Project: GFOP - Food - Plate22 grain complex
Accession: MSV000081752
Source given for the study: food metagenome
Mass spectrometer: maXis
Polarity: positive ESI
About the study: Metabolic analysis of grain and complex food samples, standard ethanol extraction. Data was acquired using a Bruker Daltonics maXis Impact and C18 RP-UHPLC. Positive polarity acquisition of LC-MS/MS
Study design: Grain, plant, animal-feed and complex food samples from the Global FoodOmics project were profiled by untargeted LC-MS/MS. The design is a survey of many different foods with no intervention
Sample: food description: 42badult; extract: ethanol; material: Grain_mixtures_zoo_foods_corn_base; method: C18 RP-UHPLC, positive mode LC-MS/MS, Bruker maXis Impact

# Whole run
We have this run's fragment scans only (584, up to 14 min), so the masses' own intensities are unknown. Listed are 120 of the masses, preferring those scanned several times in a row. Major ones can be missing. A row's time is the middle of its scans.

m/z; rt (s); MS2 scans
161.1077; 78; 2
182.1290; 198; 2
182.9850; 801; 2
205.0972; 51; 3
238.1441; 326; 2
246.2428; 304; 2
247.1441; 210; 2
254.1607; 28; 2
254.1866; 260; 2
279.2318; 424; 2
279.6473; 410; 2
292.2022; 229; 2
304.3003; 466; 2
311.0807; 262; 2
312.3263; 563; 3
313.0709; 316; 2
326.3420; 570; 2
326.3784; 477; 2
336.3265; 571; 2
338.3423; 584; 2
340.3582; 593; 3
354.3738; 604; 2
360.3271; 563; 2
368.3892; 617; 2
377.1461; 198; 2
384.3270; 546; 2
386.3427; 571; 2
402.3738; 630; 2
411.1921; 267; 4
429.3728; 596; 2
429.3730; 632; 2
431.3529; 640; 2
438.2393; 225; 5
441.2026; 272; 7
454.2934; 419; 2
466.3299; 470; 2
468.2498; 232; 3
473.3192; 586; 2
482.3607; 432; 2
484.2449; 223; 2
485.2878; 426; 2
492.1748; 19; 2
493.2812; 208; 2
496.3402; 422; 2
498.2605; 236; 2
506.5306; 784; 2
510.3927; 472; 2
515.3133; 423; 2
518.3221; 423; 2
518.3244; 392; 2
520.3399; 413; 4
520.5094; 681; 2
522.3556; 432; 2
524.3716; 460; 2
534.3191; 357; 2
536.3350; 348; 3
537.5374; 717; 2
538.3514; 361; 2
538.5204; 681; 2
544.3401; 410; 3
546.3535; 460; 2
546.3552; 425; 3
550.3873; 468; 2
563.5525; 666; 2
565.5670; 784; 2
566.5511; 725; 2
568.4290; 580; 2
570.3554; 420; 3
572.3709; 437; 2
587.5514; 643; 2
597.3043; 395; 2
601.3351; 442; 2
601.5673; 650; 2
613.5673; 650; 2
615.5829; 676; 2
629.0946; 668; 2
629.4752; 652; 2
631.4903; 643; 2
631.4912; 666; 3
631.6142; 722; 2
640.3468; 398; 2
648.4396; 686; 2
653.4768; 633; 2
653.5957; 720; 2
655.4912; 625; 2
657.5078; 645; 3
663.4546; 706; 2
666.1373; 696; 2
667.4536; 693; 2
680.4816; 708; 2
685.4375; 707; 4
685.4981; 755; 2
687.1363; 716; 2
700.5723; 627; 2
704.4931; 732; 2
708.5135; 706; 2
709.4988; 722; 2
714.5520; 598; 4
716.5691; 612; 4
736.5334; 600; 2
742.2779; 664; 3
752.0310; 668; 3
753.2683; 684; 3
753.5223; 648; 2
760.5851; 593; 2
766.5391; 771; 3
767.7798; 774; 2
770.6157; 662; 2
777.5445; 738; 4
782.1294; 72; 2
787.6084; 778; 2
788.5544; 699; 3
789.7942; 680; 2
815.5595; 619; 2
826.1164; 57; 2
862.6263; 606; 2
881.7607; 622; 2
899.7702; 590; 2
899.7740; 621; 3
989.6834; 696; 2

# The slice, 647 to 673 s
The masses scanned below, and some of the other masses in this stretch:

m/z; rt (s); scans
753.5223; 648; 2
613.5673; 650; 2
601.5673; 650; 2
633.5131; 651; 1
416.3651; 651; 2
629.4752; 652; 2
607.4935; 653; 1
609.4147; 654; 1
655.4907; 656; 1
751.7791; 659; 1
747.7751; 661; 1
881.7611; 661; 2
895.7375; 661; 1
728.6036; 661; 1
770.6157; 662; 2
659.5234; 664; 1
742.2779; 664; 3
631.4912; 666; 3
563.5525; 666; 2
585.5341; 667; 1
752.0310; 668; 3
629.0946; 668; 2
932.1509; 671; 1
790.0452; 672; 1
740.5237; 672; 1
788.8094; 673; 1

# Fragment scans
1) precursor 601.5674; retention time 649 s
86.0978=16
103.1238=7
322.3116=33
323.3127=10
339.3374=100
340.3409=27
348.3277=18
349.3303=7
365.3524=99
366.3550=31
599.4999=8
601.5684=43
Ion C39H73N2O2+, likely [M+H]+ of C39H72N2O2; structure open. Likely class: Fatty Acyls.
Assigned peaks:
601.5684: C39H73N2O2+ (precursor)
365.3524: C23H45N2O+
348.3277: C23H42NO+
339.3374: C21H43N2O+
322.3116: C21H40NO+
103.1238: C5H15N2+
Structure candidates for C39H72N2O2 [M+H]+, most likely first:
0.21 CCCCCC=CCC=CCCCCCCCC(=O)NCCCCCNC(=O)CCCCCCCC=CCCCCCC (in silico)
0.79 not listed

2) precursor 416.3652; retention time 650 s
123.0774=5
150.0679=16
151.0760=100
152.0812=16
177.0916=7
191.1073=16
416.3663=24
By mass alone: 151.0760 C9H11O2+. Tentative formulas, best first: C24H51NO2P+ 0.17.

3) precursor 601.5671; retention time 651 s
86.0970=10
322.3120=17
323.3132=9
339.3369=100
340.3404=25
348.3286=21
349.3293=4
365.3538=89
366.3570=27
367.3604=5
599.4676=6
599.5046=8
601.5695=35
Tentative formulas, best first: C39H73N2O2+ 0.53. Under C39H73N2O2+: assigned product ions: 365.3538 C23H45N2O+, 339.3369 C21H43N2O+, 322.3120 C21H40NO+, 86.0970 C5H12N+.

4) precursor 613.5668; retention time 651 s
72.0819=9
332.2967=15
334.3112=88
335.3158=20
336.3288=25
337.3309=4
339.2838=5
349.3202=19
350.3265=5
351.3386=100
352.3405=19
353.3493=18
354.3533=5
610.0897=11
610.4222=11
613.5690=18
Tentative formulas, best first: C40H73N2O2+ 0.41.

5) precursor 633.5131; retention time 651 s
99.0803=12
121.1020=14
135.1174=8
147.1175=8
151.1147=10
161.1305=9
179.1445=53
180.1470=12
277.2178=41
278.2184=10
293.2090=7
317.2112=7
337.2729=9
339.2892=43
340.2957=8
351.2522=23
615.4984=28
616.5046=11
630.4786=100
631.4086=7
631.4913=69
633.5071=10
By mass alone: 147.1175 C11H15+, 135.1174 C10H15+, 121.1020 C9H13+, 99.0803 C6H11O+.

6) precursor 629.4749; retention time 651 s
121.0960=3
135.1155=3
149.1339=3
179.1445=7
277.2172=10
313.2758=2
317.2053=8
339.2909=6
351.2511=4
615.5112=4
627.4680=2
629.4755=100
Composition C37H66NaO6+; not identified further. A better scan would help confirm this.

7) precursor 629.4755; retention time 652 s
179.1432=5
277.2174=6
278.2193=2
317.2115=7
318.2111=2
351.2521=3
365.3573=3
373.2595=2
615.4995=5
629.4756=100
Tentative composition C37H66NaO6+.
Assigned peaks:
629.4756: C37H66NaO6+ (precursor)
373.2595: C20H37O6+
351.2521: C19H36NaO4+
317.2115: C20H29O3+
277.2174: C18H29O2+
179.1432: C12H19O+

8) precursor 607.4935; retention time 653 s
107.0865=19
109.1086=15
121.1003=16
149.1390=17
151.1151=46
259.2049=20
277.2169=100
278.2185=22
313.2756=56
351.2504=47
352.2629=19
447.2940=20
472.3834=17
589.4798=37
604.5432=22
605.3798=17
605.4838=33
Tentative composition C37H67O6+.

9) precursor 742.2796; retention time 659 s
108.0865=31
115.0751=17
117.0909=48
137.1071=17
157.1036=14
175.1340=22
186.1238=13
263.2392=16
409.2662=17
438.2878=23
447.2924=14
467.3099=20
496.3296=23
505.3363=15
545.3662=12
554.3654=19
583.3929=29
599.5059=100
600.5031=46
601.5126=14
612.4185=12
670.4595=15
By mass alone: 137.1071 C8H13N2+, 117.0909 C6H13O2+.

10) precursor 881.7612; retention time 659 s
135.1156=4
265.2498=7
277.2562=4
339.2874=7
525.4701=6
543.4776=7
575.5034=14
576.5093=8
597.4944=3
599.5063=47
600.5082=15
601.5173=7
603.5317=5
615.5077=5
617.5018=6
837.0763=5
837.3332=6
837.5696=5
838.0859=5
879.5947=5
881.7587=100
Ion C57H101O6+, likely [M+H]+ of C57H100O6; structure open.

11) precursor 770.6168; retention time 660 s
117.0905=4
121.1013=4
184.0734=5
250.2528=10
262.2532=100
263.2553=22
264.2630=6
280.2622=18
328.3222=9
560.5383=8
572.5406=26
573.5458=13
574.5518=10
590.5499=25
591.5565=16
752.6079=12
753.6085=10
Lipid HexCer 38:2;O3 (C44H83NO9, [M+H]+); chains and positions are not fixed.
Assigned peaks:
590.5499: C38H72NO3+
572.5406: C38H70NO2+
328.3222: C20H42NO2+
262.2532: C18H32N+
250.2528: C17H32N+
121.1013: C9H13+
117.0905: C6H13O2+

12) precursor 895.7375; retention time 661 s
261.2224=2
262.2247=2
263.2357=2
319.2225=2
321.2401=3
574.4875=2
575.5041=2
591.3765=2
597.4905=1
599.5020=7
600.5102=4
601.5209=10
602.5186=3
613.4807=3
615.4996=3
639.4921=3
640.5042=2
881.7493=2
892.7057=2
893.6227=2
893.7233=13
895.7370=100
Tentative composition C55H100NaO7+. A better scan would help confirm this.
Assigned peaks:
895.7370: C55H100NaO7+ (precursor)
640.5042: C39H69NaO5+•
615.4996: C39H67O5+
613.4807: C37H66NaO5+
601.5209: C39H69O4+
599.5020: C37H68NaO4+
597.4905: C39H65O4+
321.2401: C18H34NaO3+
263.2357: C16H32NaO+
261.2224: C18H29O+

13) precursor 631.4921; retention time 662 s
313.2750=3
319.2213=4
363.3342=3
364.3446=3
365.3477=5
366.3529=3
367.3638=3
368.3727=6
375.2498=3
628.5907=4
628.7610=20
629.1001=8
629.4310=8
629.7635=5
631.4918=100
Tentative composition C37H68NaO6+.

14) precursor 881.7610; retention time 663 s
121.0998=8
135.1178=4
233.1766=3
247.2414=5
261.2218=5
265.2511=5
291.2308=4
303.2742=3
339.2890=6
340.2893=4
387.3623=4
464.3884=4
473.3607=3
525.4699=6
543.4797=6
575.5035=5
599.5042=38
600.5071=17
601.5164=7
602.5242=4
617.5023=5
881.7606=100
Ion C57H101O6+, likely [M+H]+ of C57H100O6; structure open. Likely class: Glycerolipids.
Assigned peaks:
881.7606: C57H101O6+ (precursor)
599.5042: C39H67O4+
575.5035: C37H67O4+
543.4797: C36H63O3+
387.3623: C27H47O+
339.2890: C21H39O3+
261.2218: C18H29O+
135.1178: C10H15+

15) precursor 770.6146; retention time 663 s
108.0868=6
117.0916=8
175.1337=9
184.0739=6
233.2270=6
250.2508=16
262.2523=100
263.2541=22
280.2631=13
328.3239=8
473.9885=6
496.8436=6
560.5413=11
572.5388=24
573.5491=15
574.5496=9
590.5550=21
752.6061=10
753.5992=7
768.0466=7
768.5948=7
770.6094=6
Composition C44H84NO9+; not identified further.

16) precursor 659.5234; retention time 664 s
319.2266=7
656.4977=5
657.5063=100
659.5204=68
Composition C39H72NaO6+; not identified further.

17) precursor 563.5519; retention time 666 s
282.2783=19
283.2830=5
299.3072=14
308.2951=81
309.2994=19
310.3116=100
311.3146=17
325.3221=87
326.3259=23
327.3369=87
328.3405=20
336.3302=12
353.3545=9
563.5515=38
Ion C36H71N2O2+, likely [M+H]+ of C36H70N2O2; structure open.
Assigned peaks:
563.5515: C36H71N2O2+ (precursor)
353.3545: C22H45N2O+
327.3369: C20H43N2O+
325.3221: C20H41N2O+
310.3116: C20H40NO+
308.2951: C20H38NO+
299.3072: C18H39N2O+
Structure candidates for C36H70N2O2 [M+H]+, most likely first:
0.14 CCCCCCC=CCCCCCCCC(=O)NCCCCNC(=O)CCCCCCCCCCCCCCC (in silico)
0.08 N-[2-(hexadecanoylamino)ethyl]octadec-9-enamide, CCCCCCCCC=CCCCCCCCC(=O)NCCNC(=O)CCCCCCCCCCCCCCC
0.06 CCCCCCCCC=CCCCCCCCC(=O)NCCCCNC(=O)CCCCCCCCCCCCC (in silico)
0.72 not listed

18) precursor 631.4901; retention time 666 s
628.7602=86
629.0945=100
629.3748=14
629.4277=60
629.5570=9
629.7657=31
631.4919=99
Tentative composition C37H68NaO6+. Much of the strong signal is not assigned to this ion.

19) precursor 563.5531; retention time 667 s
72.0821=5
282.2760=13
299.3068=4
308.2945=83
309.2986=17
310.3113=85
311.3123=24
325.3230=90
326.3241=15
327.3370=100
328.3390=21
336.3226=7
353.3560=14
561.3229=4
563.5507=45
Ion C36H71N2O2+, likely [M+H]+ of C36H70N2O2; structure open.
Assigned peaks:
563.5507: C36H71N2O2+ (precursor)
327.3370: C20H43N2O+
325.3230: C20H41N2O+
310.3113: C20H40NO+
308.2945: C20H38NO+
299.3068: C18H39N2O+
Structure candidates for C36H70N2O2 [M+H]+, most likely first:
0.14 CCCCCCC=CCCCCCCCC(=O)NCCCCNC(=O)CCCCCCCCCCCCCCC (in silico)
0.08 N-[2-(hexadecanoylamino)ethyl]octadec-9-enamide, CCCCCCCCC=CCCCCCCCC(=O)NCCNC(=O)CCCCCCCCCCCCCCC
0.06 CCCCCCCCC=CCCCCCCCC(=O)NCCCCNC(=O)CCCCCCCCCCCCC (in silico)
0.72 not listed

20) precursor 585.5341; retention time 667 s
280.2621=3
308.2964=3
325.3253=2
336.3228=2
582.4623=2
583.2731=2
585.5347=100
Elutes with scan 17, and together they fit one molecule, C36H70N2O2, as [M+H]+ there and [M+Na]+ here. The ion is then C36H70N2NaO2+.

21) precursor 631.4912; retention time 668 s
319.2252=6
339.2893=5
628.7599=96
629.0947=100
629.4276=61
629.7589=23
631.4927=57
Tentative composition C37H68NaO6+. Much of the strong signal is not assigned to this ion.

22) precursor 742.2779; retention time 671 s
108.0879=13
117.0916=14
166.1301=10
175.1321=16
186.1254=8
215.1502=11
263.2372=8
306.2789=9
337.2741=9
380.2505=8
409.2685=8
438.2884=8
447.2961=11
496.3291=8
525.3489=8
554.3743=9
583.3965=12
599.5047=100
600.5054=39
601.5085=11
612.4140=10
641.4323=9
By mass alone: 117.0916 C6H13O2+.

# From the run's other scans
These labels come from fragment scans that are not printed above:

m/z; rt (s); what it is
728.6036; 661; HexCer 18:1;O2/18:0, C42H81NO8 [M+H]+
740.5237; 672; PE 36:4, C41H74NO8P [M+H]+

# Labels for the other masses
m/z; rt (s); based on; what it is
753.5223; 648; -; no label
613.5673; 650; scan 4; no label
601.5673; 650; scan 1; probably C39H72N2O2 [M+H]+
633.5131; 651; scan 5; no label
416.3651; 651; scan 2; no label
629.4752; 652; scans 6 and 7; probably C37H66NaO6+
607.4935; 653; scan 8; tentatively C37H67O6+
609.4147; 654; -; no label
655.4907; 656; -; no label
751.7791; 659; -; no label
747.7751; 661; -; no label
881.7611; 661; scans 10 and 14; probably C57H100O6 [M+H]+
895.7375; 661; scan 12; tentatively C55H100NaO7+
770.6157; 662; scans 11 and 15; HexCer 38:2;O3, C44H83NO9 [M+H]+
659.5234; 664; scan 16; probably C39H72NaO6+
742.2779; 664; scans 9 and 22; no label
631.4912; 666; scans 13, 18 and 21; tentatively C37H68NaO6+
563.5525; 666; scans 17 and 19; probably C36H70N2O2 [M+H]+
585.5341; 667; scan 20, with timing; probably [M+Na]+ of the molecule that gives 563.5525 (C36H70N2O2)
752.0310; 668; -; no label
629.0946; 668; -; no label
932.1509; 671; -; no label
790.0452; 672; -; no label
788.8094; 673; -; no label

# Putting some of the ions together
- At 666 s, 2 masses probably come from one molecule, C36H70N2O2: 563.5525 [M+H]+ and 585.5341 [M+Na]+.